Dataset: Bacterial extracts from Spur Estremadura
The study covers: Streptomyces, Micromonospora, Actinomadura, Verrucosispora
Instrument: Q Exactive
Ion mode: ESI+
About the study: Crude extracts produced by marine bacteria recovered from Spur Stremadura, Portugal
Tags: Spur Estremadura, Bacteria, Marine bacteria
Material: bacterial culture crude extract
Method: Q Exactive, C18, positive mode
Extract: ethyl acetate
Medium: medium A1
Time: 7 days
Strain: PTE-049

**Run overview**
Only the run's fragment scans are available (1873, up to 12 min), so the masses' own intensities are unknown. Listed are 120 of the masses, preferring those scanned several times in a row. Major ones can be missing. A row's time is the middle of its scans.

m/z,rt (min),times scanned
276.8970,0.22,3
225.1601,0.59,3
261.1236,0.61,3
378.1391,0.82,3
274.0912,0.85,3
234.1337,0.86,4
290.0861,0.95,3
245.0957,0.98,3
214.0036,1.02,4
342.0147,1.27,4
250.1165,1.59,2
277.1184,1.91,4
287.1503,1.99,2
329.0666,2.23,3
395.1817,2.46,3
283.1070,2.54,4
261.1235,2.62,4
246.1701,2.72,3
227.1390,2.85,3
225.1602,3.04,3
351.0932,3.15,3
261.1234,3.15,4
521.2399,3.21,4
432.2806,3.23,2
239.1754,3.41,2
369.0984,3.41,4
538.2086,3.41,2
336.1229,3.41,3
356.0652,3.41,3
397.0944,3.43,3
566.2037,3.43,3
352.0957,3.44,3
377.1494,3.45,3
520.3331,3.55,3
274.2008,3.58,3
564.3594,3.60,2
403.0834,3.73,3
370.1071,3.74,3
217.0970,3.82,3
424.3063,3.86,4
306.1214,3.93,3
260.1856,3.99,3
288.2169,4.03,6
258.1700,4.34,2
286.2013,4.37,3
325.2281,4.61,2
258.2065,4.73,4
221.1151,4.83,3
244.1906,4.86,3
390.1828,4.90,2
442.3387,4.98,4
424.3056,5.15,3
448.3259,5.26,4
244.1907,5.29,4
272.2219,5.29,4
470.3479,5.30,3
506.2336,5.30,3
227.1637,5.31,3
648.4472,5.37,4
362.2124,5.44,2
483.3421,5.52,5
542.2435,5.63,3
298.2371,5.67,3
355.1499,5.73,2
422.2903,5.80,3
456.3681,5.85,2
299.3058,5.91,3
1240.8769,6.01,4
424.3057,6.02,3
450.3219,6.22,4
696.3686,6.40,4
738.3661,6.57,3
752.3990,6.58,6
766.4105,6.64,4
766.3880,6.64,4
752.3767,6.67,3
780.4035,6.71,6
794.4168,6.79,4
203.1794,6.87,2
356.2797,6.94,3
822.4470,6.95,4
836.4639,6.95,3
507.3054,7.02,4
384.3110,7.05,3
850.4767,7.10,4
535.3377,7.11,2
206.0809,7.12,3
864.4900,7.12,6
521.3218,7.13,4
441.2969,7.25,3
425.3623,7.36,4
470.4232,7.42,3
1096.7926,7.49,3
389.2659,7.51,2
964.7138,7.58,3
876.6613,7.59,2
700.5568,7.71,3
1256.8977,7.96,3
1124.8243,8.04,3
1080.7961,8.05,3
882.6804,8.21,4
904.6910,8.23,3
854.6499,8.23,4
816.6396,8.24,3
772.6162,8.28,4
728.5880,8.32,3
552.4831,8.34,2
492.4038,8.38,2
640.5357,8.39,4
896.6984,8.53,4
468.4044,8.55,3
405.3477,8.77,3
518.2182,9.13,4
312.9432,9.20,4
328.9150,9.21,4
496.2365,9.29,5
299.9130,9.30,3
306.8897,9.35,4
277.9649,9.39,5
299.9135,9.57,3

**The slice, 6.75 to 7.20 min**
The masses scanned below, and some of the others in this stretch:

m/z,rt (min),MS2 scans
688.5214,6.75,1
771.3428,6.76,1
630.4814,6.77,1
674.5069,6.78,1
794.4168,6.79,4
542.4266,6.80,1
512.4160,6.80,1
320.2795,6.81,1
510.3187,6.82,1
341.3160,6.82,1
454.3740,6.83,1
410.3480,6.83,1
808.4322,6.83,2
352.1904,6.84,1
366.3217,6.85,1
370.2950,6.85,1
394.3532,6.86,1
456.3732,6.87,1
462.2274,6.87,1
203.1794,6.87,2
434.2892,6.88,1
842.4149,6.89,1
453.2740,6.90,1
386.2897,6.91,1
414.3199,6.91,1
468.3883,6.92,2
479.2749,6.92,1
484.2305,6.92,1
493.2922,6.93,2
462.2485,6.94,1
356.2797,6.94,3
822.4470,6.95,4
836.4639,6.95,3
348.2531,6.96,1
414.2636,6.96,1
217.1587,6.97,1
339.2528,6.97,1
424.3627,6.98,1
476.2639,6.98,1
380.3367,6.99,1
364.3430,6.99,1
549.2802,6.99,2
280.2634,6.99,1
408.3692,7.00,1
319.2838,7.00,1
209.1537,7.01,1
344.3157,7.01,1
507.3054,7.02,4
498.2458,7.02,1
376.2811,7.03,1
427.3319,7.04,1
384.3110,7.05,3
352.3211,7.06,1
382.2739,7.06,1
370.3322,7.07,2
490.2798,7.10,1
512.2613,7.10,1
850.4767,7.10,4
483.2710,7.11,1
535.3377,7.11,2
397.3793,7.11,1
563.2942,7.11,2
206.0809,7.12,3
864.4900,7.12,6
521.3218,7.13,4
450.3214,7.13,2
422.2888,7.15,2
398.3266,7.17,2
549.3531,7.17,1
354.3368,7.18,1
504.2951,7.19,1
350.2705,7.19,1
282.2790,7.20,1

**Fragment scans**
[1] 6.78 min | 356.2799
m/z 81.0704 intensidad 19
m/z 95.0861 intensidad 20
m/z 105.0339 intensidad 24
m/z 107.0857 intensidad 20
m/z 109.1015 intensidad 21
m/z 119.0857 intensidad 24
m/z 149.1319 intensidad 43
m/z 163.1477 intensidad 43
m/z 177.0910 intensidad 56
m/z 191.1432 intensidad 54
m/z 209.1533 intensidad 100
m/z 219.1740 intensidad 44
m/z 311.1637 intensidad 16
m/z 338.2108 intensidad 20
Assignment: Ion C20H38NO4+, likely [M+NH4]+ of C20H34O4; structure open.
Annotated peaks:
81.0704 = C6H9+
95.0861 = C7H11+
105.0339 = C7H5O+
107.0857 = C8H11+
109.1015 = C8H13+
119.0857 = C9H11+
149.1319 = C11H17+
163.1477 = C12H19+
177.0910 = C11H13O2+
191.1432 = C13H19O+
209.1533 = C13H21O2+

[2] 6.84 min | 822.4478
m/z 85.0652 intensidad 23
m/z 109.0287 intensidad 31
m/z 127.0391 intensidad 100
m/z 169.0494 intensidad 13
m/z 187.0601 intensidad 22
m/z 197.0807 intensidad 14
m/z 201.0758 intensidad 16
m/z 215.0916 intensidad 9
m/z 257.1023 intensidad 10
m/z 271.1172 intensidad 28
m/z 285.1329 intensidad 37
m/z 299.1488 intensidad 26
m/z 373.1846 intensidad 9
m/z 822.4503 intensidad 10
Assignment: Ion C39H68NO17+, likely [M+NH4]+ of C39H64O17; structure open.
Annotated peaks:
85.0652 = C5H9O+
109.0287 = C6H5O2+
127.0391 = C6H7O3+
169.0494 = C8H9O4+
187.0601 = C8H11O5+
197.0807 = C10H13O4+
201.0758 = C9H13O5+
215.0916 = C10H15O5+
257.1023 = C12H17O6+
271.1172 = C13H19O6+
285.1329 = C14H21O6+
299.1488 = C15H23O6+
373.1846 = C18H29O8+
822.4503 = C39H68NO17+ (precursor)

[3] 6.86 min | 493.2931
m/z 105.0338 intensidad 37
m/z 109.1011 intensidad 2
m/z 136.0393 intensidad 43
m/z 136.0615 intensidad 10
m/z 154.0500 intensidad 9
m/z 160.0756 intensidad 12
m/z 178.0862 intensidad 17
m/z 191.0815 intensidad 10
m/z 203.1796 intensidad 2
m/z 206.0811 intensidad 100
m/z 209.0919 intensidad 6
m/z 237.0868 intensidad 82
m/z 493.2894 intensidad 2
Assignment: Ion formula probably C26H41N2O7+. A better scan would help confirm this.
Annotated peaks:
105.0338 = C7H5O+
136.0393 = C7H6NO2+
154.0500 = C7H8NO3+
160.0756 = C10H10NO+
178.0862 = C10H12NO2+
191.0815 = C10H11N2O2+
206.0811 = C11H12NO3+
209.0919 = C10H13N2O3+
237.0868 = C11H13N2O4+
493.2894 = C26H41N2O7+ (precursor)

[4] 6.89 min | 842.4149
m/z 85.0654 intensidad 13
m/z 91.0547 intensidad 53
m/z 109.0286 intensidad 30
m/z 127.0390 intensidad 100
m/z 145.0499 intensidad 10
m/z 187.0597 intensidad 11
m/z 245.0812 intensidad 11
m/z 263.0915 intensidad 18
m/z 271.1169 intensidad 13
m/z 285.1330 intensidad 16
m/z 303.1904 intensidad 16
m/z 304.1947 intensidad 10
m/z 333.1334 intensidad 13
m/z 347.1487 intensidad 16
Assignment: Low-mass fragments fit 127.0390 C6H7O3+, 109.0286 C6H5O2+, 91.0547 C7H7+, 85.0654 C5H9O+.

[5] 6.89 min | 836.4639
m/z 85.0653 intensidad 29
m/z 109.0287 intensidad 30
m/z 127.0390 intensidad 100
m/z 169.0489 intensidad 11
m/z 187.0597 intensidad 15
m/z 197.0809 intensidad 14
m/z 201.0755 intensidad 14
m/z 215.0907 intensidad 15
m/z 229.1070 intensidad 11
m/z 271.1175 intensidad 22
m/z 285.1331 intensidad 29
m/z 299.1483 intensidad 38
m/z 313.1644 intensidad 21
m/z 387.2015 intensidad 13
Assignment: Ion C40H70NO17+, likely [M+NH4]+ of C40H66O17; structure open.
Annotated peaks:
85.0653 = C5H9O+
109.0287 = C6H5O2+
127.0390 = C6H7O3+
169.0489 = C8H9O4+
187.0597 = C8H11O5+
197.0809 = C10H13O4+
201.0755 = C9H13O5+
215.0907 = C10H15O5+
229.1070 = C11H17O5+
271.1175 = C13H19O6+
285.1331 = C14H21O6+
299.1483 = C15H23O6+
313.1644 = C16H25O6+
387.2015 = C19H31O8+

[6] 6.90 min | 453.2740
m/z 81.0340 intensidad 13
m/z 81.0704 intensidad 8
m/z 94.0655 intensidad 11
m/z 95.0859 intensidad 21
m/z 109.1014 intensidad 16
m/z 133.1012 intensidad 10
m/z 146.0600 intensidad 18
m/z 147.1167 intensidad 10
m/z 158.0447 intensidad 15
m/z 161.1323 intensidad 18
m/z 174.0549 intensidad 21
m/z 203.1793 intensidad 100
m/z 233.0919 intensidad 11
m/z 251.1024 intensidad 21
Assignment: Ion formula probably C27H37N2O4+.
Annotated peaks:
81.0340 = C5H5O+
81.0704 = C6H9+
94.0655 = C6H8N+
95.0859 = C7H11+
109.1014 = C8H13+
133.1012 = C10H13+
146.0600 = C9H8NO+
147.1167 = C11H15+
158.0447 = C6H8NO4+
161.1323 = C12H17+
174.0549 = C10H8NO2+
203.1793 = C15H23+
233.0919 = C12H13N2O3+
251.1024 = C12H15N2O4+
Structure candidates, most likely first:
0.06 C=C(C)CC(CC(O)C(CC1CCCCC1)OC(=O)c1cnc2ccccc2c1)C(=O)NC as [M+H]+
0.04 CC12C=CC(=NOCC(=O)N3CCCC3C(=O)O)C=C1CCC1C2CCC2(C)C1CCC2(C)O as [M+H-H2O]+
0.04 CCC(=CCCC(C)=CC(=O)NC(Cc1c[nH]c2ccccc12)C(=O)O)CCC1OC1(C)C as [M+H]+ (in silico)
0.86 none of these

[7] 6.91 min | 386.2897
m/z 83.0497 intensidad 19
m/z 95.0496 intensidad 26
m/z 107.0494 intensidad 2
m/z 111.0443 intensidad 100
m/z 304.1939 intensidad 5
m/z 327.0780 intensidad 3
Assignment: Ion formula probably C21H40NO5+.
Annotated peaks:
83.0497 = C5H7O+
95.0496 = C6H7O+
111.0443 = C6H7O2+
Structure candidates for C21H36O5 [M+NH4]+, most likely first:
0.11 CC(C)(C1CCC(O)CC1)C1CCC(OC(=O)CCCCC(=O)O)CC1
0.04 CCCCCC1CCCCCC(O)CC2OC(C)(C)OC2C=CC(=O)O1
0.85 none of these

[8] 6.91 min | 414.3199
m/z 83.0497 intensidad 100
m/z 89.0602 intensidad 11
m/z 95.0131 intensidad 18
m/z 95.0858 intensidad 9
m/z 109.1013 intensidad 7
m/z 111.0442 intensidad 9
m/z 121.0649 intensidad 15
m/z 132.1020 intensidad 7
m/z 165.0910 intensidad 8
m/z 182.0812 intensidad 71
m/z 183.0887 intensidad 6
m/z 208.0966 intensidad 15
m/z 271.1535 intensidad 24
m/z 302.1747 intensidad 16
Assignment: Ion formula probably C23H44NO5+. A better scan would help confirm this.
Annotated peaks:
83.0497 = C5H7O+
95.0131 = C5H3O2+
95.0858 = C7H11+
109.1013 = C8H13+
111.0442 = C6H7O2+
121.0649 = C8H9O+
165.0910 = C10H13O2+
182.0812 = C9H12NO3+
208.0966 = C11H14NO3+
271.1535 = C14H23O5+

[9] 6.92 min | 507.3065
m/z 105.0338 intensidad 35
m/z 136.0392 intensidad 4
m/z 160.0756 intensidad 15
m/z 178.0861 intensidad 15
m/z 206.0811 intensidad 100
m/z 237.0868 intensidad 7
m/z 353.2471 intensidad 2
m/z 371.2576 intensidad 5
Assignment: Candidate ion formulas, none certain: C27H43N2O7+, score 0.70. Under C27H43N2O7+: assigned product ions: 371.2576 C24H35O3+, 237.0868 C11H13N2O4+, 206.0811 C11H12NO3+, 178.0861 C10H12NO2+, 160.0756 C10H10NO+, 105.0338 C7H5O+.

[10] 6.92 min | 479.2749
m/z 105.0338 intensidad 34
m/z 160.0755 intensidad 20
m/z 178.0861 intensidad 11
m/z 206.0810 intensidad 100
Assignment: The ion is C25H39N2O7+.
Annotated peaks:
105.0338 = C7H5O+
160.0755 = C10H10NO+
178.0861 = C10H12NO2+
206.0810 = C11H12NO3+

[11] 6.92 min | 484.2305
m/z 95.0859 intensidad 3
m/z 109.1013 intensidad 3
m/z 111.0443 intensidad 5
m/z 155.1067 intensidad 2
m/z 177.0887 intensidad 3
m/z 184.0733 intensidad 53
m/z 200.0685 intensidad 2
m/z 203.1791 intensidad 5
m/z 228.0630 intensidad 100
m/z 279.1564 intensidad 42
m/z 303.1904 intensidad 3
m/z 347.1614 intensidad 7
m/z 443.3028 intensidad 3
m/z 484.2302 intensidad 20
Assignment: Candidate ion formulas, none certain: C25H35NNaO7+, score 0.22.

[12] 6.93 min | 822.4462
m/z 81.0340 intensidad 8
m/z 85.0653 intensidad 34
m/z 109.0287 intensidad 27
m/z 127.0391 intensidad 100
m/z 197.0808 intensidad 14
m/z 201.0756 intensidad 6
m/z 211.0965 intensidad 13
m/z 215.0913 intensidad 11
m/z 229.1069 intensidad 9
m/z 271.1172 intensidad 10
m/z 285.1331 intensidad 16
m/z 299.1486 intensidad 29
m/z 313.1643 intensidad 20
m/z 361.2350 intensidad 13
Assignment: Ion C39H68NO17+, likely [M+NH4]+ of C39H64O17; structure open.
Annotated peaks:
81.0340 = C5H5O+
85.0653 = C5H9O+
109.0287 = C6H5O2+
127.0391 = C6H7O3+
197.0808 = C10H13O4+
201.0756 = C9H13O5+
211.0965 = C11H15O4+
215.0913 = C10H15O5+
229.1069 = C11H17O5+
271.1172 = C13H19O6+
285.1331 = C14H21O6+
299.1486 = C15H23O6+
313.1643 = C16H25O6+

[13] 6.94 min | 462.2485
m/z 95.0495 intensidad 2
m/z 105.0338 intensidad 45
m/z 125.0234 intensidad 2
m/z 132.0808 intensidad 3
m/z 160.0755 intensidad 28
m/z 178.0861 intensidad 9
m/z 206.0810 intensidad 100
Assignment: Ion formula probably C25H36NO7+.
Annotated peaks:
105.0338 = C7H5O+
160.0755 = C10H10NO+
178.0861 = C10H12NO2+
206.0810 = C11H12NO3+

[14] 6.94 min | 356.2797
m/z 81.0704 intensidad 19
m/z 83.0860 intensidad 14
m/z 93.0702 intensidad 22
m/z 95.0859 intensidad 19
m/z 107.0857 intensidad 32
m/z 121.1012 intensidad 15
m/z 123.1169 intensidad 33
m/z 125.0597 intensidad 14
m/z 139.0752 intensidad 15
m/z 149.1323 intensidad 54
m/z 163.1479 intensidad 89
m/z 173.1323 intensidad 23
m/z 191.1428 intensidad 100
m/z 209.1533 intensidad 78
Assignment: Ion C20H38NO4+, likely [M+NH4]+ of C20H34O4; structure open.
Annotated peaks:
81.0704 = C6H9+
83.0860 = C6H11+
93.0702 = C7H9+
95.0859 = C7H11+
107.0857 = C8H11+
121.1012 = C9H13+
123.1169 = C9H15+
125.0597 = C7H9O2+
139.0752 = C8H11O2+
149.1323 = C11H17+
163.1479 = C12H19+
173.1323 = C13H17+
191.1428 = C13H19O+
209.1533 = C13H21O2+

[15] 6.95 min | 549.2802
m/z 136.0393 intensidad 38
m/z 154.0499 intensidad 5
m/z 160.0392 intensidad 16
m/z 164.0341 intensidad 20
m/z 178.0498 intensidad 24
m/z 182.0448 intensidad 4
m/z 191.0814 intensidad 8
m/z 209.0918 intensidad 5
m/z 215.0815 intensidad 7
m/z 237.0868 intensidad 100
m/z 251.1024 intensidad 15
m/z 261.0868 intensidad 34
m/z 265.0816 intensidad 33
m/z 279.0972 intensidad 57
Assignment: C28H40N2O9, [M+H]+: Antimycin A or an isomer (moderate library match). C(=O)Nc1cccc(C(=O)NC2C(=O)OC(C)C(OC(=O)CC(C)C)C(CCCCCC)C(=O)OC2C)c1O. Compound class: Organic acids and derivatives / Carboxylic acids and derivatives.
Annotated peaks:
136.0393 = C7H6NO2+
154.0499 = C7H8NO3+
164.0341 = C8H6NO3+
182.0448 = C8H8NO4+
191.0814 = C10H11N2O2+
209.0918 = C10H13N2O3+
237.0868 = C11H13N2O4+
265.0816 = C12H13N2O5+

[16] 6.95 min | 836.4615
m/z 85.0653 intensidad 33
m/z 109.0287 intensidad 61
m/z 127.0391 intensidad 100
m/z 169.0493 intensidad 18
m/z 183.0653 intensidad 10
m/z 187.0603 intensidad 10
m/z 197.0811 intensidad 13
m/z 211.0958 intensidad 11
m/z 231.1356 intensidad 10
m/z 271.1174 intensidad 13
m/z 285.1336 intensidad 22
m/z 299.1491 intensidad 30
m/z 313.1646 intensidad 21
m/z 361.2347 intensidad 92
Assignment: Ion C40H70NO17+, likely [M+NH4]+ of C40H66O17; structure open.
Annotated peaks:
85.0653 = C5H9O+
109.0287 = C6H5O2+
127.0391 = C6H7O3+
169.0493 = C8H9O4+
183.0653 = C9H11O4+
187.0603 = C8H11O5+
197.0811 = C10H13O4+
211.0958 = C11H15O4+
271.1174 = C13H19O6+
285.1336 = C14H21O6+
299.1491 = C15H23O6+
313.1646 = C16H25O6+

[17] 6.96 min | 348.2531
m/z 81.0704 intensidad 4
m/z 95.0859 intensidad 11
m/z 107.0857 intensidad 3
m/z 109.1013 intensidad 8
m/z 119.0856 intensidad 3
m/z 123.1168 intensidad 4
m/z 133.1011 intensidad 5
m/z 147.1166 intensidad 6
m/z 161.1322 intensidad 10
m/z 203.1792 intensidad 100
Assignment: The ion is C21H34NO3+.
Annotated peaks:
95.0859 = C7H11+
109.1013 = C8H13+
133.1011 = C10H13+
147.1166 = C11H15+
161.1322 = C12H17+
203.1792 = C15H23+

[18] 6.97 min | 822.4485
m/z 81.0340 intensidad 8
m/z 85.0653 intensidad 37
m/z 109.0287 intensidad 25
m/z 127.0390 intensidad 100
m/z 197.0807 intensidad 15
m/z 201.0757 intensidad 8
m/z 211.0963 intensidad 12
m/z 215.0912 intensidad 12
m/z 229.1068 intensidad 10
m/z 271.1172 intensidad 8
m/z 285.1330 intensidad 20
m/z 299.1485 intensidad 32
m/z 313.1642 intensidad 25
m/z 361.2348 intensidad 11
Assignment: Ion C39H68NO17+, likely [M+NH4]+ of C39H64O17; structure open.
Annotated peaks:
81.0340 = C5H5O+
85.0653 = C5H9O+
109.0287 = C6H5O2+
127.0390 = C6H7O3+
197.0807 = C10H13O4+
201.0757 = C9H13O5+
211.0963 = C11H15O4+
215.0912 = C10H15O5+
229.1068 = C11H17O5+
271.1172 = C13H19O6+
285.1330 = C14H21O6+
299.1485 = C15H23O6+
313.1642 = C16H25O6+

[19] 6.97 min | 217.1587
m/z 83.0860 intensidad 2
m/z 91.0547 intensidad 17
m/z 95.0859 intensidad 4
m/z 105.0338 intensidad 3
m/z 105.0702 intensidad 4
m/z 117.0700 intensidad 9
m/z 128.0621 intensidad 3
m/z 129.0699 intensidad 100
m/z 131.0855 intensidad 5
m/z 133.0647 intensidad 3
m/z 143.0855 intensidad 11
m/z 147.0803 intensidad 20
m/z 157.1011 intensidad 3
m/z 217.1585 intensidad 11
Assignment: The ion is C15H21O+. Likely class: Cinnamaldehydes.
Annotated peaks:
91.0547 = C7H7+
117.0700 = C9H9+
129.0699 = C10H9+ (C5H12O lost)
131.0855 = C10H11+ (C5H10O lost)
143.0855 = C11H11+ (C4H10O lost)
147.0803 = C10H11O+ (C5H10 lost)
217.1585 = C15H21O+ (precursor)

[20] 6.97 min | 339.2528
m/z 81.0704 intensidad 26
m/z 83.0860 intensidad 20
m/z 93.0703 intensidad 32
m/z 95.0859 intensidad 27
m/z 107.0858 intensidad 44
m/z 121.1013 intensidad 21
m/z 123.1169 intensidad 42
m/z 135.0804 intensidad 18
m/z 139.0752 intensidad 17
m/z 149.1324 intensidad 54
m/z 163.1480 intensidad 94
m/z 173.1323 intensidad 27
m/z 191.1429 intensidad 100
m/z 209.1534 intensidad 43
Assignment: Comes out with scan 1, and the two masses fit one molecule, C20H34O4, as [M+NH4]+ there and [M+H]+ here. That would make the ion C20H35O4+.
Annotated peaks:
81.0704 = C6H9+
83.0860 = C6H11+
93.0703 = C7H9+
95.0859 = C7H11+
107.0858 = C8H11+
121.1013 = C9H13+
123.1169 = C9H15+
135.0804 = C9H11O+
139.0752 = C8H11O2+
149.1324 = C11H17+
163.1480 = C12H19+
173.1323 = C13H17+
191.1429 = C13H19O+
209.1534 = C13H21O2+

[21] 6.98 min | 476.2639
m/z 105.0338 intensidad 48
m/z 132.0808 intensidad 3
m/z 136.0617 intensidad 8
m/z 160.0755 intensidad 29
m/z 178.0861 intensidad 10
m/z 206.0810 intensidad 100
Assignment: Tentatively Neoantimycin B, CCCCCCC1C(=O)OC(C)C(NC(=O)c2ccccc2)C(=O)OC(C)C1OC(=O)C(C)C or a related isomer (C26H37NO7, [M+H]+). Likely class: Carboxylic acids and derivatives.
Annotated peaks:
105.0338 = C7H5O+
160.0755 = C10H10NO+
178.0861 = C10H12NO2+
206.0810 = C11H12NO3+
Structure candidates for C26H37NO7 [M+H]+, most likely first:
0.39 Neoantimycin B, CCCCCCC1C(=O)OC(C)C(NC(=O)c2ccccc2)C(=O)OC(C)C1OC(=O)C(C)C
0.61 none of these

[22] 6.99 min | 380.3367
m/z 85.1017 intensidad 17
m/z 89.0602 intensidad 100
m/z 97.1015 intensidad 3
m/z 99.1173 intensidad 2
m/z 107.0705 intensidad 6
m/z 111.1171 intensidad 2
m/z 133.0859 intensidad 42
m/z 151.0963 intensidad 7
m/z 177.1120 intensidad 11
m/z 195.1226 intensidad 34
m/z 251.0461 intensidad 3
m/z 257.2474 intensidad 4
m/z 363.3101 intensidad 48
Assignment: [M+NH4]+ of C20H42O5; probably 3,6,9,12-Tetraoxatetracosan-1-ol, CCCCCCCCCCCCOCCOCCOCCOCCO or a near isomer. Likely class: Organooxygen compounds.
Annotated peaks:
85.1017 = C6H13+
107.0705 = C4H11O3+
151.0963 = C6H15O4+
195.1226 = C8H19O5+
363.3101 = C20H43O5+ (NH3 lost)

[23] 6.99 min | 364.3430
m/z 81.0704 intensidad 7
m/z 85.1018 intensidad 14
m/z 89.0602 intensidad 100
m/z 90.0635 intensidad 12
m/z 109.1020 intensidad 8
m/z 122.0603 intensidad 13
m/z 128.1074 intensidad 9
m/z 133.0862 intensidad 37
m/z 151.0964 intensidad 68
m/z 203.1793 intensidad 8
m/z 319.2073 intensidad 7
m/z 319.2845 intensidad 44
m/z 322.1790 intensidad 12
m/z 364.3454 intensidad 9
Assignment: Ion C20H46NO4+, likely [M+NH4]+ of C20H42O4; structure open. Likely class: Organooxygen compounds.
Annotated peaks:
81.0704 = C6H9+
85.1018 = C6H13+
109.1020 = C8H13+
151.0964 = C6H15O4+
319.2845 = C18H39O4+ (C2H7N lost)
364.3454 = C20H46NO4+ (precursor)
Structure candidates for C20H42O4 [M+NH4]+, most likely first:
0.52 2-[2-(2-tetradecoxyethoxy)ethoxy]ethanol, CCCCCCCCCCCCCCOCCOCCOCCO
0.48 none of these

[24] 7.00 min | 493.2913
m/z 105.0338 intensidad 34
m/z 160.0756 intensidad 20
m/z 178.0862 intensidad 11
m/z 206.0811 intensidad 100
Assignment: Comes out with scan 21, and together they fit one molecule, C26H37NO7, as [M+H]+ there and [M+NH4]+ here. That would make the ion C26H41N2O7+.
Annotated peaks:
105.0338 = C7H5O+
160.0756 = C10H10NO+
178.0862 = C10H12NO2+
206.0811 = C11H12NO3+
Structure candidates for C26H37NO7 [M+NH4]+, most likely first:
0.14 Neoantimycin B, CCCCCCC1C(=O)OC(C)C(NC(=O)c2ccccc2)C(=O)OC(C)C1OC(=O)C(C)C
0.86 none of these

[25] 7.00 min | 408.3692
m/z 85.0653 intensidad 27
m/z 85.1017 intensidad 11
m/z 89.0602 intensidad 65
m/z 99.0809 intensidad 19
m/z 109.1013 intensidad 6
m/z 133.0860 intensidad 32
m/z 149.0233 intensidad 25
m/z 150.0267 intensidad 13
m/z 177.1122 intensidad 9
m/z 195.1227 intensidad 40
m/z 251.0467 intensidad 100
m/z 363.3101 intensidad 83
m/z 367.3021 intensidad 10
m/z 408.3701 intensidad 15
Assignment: Ion C22H50NO5+, likely [M+NH4]+ of C22H46O5; structure open.
Annotated peaks:
85.0653 = C5H9O+
85.1017 = C6H13+
99.0809 = C6H11O+
109.1013 = C8H13+
195.1227 = C8H19O5+
363.3101 = C20H43O5+ (C2H7N lost)
408.3701 = C22H50NO5+ (precursor)
Structure candidates for C22H46O5 [M+NH4]+, most likely first:
0.29 2-[2-[2-(2-tetradecoxyethoxy)ethoxy]ethoxy]ethanol, CCCCCCCCCCCCCCOCCOCCOCCOCCO
0.71 none of these

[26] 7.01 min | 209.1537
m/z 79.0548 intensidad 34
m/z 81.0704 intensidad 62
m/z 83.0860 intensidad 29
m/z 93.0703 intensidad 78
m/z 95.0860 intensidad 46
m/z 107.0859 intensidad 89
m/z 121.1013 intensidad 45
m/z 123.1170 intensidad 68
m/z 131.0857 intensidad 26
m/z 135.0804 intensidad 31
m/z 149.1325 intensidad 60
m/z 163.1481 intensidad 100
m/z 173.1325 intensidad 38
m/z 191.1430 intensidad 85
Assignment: The ion is C13H21O2+.
Annotated peaks:
79.0548 = C6H7+
81.0704 = C6H9+
83.0860 = C6H11+
93.0703 = C7H9+
95.0860 = C7H11+
107.0859 = C8H11+
121.1013 = C9H13+ (C4H8O2 lost)
123.1170 = C9H15+ (C4H6O2 lost)
131.0857 = C10H11+
135.0804 = C9H11O+ (C4H10O lost)
149.1325 = C11H17+ (C2H4O2 lost)
163.1481 = C12H19+ (CH2O2 lost)
173.1325 = C13H17+ (2 H2O lost)
191.1430 = C13H19O+ (H2O lost)

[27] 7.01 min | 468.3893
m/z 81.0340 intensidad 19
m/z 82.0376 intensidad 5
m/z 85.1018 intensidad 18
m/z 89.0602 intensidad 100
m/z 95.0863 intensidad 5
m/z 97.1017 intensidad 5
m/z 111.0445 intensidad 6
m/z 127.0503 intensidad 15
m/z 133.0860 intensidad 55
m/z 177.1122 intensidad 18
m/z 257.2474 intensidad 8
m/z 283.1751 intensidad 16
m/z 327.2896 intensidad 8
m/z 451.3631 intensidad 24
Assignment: Ion C24H54NO7+, likely [M+NH4]+ of C24H50O7; structure open. Likely class: Organooxygen compounds.
Annotated peaks:
81.0340 = C5H5O+
85.1018 = C6H13+
95.0863 = C7H11+
97.1017 = C7H13+
111.0445 = C6H7O2+
257.2474 = C16H33O2+
283.1751 = C12H27O7+
451.3631 = C24H51O7+ (NH3 lost)
Structure candidates for C24H50O7 [M+NH4]+, most likely first:
0.38 Hexaethylene glycol monododecyl ether, CCCCCCCCCCCCOCCOCCOCCOCCOCCOCCO
0.05 CCCCCCCCCCC(C)OCCOCCOCCOCCOCCOCCO (in silico)
0.57 none of these

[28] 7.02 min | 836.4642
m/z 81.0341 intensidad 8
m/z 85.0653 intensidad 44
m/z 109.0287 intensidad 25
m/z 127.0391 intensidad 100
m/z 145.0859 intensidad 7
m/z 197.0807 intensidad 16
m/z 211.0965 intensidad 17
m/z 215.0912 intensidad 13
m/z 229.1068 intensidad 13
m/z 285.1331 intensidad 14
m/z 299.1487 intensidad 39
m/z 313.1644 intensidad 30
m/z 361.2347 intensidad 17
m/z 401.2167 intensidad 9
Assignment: Ion C40H70NO17+, likely [M+NH4]+ of C40H66O17; structure open.
Annotated peaks:
81.0341 = C5H5O+
85.0653 = C5H9O+
109.0287 = C6H5O2+
127.0391 = C6H7O3+
145.0859 = C7H13O3+
197.0807 = C10H13O4+
211.0965 = C11H15O4+
215.0912 = C10H15O5+
229.1068 = C11H17O5+
285.1331 = C14H21O6+
299.1487 = C15H23O6+
313.1644 = C16H25O6+
401.2167 = C20H33O8+

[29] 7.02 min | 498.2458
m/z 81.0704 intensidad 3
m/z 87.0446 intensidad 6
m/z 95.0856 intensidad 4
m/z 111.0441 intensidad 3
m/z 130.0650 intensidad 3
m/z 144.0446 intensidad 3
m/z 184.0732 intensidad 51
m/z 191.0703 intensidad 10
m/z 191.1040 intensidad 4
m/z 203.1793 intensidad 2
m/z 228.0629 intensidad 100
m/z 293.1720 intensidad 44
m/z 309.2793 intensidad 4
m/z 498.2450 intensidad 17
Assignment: Comes out with scan 21, and together they fit one molecule, C26H37NO7, as [M+H]+ there and [M+Na]+ here. From this scan alone: Low-mass fragments fit 87.0446 C4H7O2+. Candidate ion formulas, none certain: C26H37NNaO7+, score 0.23.

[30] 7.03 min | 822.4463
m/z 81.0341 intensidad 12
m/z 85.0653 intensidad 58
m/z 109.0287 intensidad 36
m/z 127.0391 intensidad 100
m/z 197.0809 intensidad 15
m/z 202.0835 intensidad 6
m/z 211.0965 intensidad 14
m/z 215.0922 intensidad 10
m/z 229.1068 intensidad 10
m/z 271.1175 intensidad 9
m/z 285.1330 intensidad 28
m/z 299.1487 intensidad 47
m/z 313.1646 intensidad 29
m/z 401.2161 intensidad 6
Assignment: Ion C39H68NO17+, likely [M+NH4]+ of C39H64O17; structure open.
Annotated peaks:
81.0341 = C5H5O+
85.0653 = C5H9O+
109.0287 = C6H5O2+
127.0391 = C6H7O3+
197.0809 = C10H13O4+
211.0965 = C11H15O4+
215.0922 = C10H15O5+
229.1068 = C11H17O5+
271.1175 = C13H19O6+
285.1330 = C14H21O6+
299.1487 = C15H23O6+
313.1646 = C16H25O6+
401.2161 = C20H33O8+

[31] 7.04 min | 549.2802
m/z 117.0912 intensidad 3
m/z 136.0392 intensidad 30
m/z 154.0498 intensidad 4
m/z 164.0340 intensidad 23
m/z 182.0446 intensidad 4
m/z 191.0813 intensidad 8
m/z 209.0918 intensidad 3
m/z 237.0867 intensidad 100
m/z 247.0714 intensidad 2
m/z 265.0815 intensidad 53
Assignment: [M+H]+, C28H40N2O9, CCCCCCC1C(=O)OC(C)C(NC(=O)c2cccc(NC=O)c2O)C(=O)OC(C)C1OC(=O)CC(C)C, Antimycin A [level 2]. Compound class: Carboxylic acids and derivatives.
Annotated peaks:
136.0392 = C7H6NO2+ (*c1cccc(NC=O)c1O)
154.0498 = C7H8NO3+
164.0340 = C8H6NO3+ (*C(=O)c1cccc(NC=O)c1O)
182.0446 = C8H8NO4+
191.0813 = C10H11N2O2+
209.0918 = C10H13N2O3+
237.0867 = C11H13N2O4+
247.0714 = C12H11N2O4+
265.0815 = C12H13N2O5+

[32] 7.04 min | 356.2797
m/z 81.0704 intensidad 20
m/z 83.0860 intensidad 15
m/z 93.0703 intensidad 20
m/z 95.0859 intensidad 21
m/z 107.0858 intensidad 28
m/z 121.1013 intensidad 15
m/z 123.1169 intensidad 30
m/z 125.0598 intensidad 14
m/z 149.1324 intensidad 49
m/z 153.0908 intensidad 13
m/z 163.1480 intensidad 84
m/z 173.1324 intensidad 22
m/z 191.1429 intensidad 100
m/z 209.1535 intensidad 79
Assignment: The ion is C20H38NO4+.
Annotated peaks:
81.0704 = C6H9+
83.0860 = C6H11+
93.0703 = C7H9+
95.0859 = C7H11+
107.0858 = C8H11+
121.1013 = C9H13+
123.1169 = C9H15+
125.0598 = C7H9O2+
149.1324 = C11H17+
153.0908 = C9H13O2+
163.1480 = C12H19+
173.1324 = C13H17+
191.1429 = C13H19O+
209.1535 = C13H21O2+

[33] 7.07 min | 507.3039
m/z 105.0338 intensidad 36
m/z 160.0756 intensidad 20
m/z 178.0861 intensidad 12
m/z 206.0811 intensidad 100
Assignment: Candidate ion formulas, none certain: C27H43N2O7+, score 0.12.

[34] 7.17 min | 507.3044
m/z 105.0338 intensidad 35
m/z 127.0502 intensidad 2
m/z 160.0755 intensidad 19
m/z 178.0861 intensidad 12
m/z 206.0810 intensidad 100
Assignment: Candidate ion formulas, none certain: C27H43N2O7+, score 0.12.

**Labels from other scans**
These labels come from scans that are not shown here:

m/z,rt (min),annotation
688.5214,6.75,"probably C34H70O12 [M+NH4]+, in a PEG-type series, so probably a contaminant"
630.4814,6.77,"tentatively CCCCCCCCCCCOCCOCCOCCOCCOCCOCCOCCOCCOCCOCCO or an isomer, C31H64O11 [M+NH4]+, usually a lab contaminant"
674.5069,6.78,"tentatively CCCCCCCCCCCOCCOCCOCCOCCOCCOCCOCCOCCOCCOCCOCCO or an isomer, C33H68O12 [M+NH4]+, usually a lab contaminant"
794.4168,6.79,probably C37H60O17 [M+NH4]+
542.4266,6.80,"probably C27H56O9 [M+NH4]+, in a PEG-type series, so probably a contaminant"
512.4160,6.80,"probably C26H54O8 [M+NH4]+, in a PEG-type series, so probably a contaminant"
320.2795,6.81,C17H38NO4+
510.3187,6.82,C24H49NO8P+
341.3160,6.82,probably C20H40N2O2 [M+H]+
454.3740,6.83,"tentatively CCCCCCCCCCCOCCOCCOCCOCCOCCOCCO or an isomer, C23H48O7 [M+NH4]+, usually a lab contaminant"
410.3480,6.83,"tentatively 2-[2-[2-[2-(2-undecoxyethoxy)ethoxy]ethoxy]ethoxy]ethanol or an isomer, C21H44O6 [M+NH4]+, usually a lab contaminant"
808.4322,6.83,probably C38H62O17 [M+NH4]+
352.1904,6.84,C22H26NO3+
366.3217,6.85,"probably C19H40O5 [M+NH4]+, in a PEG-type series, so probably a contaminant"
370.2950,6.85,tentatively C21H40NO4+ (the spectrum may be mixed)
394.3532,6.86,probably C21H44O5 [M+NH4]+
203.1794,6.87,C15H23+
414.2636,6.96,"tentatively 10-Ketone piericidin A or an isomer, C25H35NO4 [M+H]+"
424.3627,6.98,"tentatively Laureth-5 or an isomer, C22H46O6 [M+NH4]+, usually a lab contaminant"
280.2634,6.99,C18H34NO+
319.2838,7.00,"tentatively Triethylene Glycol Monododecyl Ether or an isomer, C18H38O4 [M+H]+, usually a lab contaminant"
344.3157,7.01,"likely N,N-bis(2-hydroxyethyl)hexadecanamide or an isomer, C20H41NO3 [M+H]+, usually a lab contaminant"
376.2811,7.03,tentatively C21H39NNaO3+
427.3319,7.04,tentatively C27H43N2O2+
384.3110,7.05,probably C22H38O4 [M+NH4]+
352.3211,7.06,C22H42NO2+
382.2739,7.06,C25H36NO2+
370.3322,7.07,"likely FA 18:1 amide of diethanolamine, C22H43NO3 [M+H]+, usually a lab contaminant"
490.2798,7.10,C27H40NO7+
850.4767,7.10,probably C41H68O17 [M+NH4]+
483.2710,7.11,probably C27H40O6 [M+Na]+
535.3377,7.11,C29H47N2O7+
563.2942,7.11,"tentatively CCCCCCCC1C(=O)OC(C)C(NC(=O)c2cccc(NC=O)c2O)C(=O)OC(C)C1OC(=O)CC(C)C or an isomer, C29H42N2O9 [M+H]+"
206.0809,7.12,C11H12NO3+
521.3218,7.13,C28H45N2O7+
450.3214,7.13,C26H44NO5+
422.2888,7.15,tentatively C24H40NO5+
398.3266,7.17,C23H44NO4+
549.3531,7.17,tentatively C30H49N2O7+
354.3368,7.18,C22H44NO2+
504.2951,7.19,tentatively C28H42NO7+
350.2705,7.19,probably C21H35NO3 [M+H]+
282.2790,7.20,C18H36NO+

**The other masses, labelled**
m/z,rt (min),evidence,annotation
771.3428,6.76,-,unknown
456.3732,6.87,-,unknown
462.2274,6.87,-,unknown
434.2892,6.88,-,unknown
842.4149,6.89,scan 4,unknown
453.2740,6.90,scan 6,tentatively C27H37N2O4+
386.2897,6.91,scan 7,tentatively C21H40NO5+
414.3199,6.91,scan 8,tentatively C23H44NO5+
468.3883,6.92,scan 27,"probably C24H50O7 [M+NH4]+, in a PEG-type series, so probably a contaminant"
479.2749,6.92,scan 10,C25H39N2O7+
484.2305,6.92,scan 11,unknown
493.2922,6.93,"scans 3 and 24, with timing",probably [M+NH4]+ of the molecule that gives 476.2639 (tentatively Neoantimycin B or an isomer)
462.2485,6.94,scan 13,tentatively C25H36NO7+
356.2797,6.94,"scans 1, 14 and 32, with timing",probably [M+NH4]+ of the molecule that gives 339.2528 (C20H34O4)
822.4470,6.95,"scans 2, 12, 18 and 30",probably C39H64O17 [M+NH4]+
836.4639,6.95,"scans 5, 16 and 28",probably C40H66O17 [M+NH4]+
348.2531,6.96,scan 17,C21H34NO3+
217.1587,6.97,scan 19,C15H21O+
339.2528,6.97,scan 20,probably C20H34O4 [M+H]+
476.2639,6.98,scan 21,"tentatively Neoantimycin B or an isomer, C26H37NO7 [M+H]+"
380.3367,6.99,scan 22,"likely 3,6,9,12-Tetraoxatetracosan-1-ol or an isomer, C20H42O5 [M+NH4]+, usually a lab contaminant"
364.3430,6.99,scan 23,"probably C20H42O4 [M+NH4]+, in a PEG-type series, so probably a contaminant"
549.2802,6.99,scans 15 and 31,"putatively Antimycin A, C28H40N2O9 [M+H]+"
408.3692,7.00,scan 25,"probably C22H46O5 [M+NH4]+, in a PEG-type series, so probably a contaminant"
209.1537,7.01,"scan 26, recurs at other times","C13H21O2+ (perhaps background, or a peak's tail)"
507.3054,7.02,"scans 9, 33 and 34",unknown
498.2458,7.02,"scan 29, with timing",probably [M+Na]+ of the molecule that gives 476.2639 (tentatively Neoantimycin B or an isomer)
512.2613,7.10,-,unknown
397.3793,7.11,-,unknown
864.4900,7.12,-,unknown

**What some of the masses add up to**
- At 6.97 min, 2 masses probably come from one molecule, C20H34O4: 339.2528 [M+H]+ and 356.2797 [M+NH4]+.
- At 6.98 min, 3 masses probably come from one molecule, tentatively Neoantimycin B or an isomer (C26H37NO7): 476.2639 [M+H]+, 498.2458 [M+Na]+ and 493.2922 [M+NH4]+.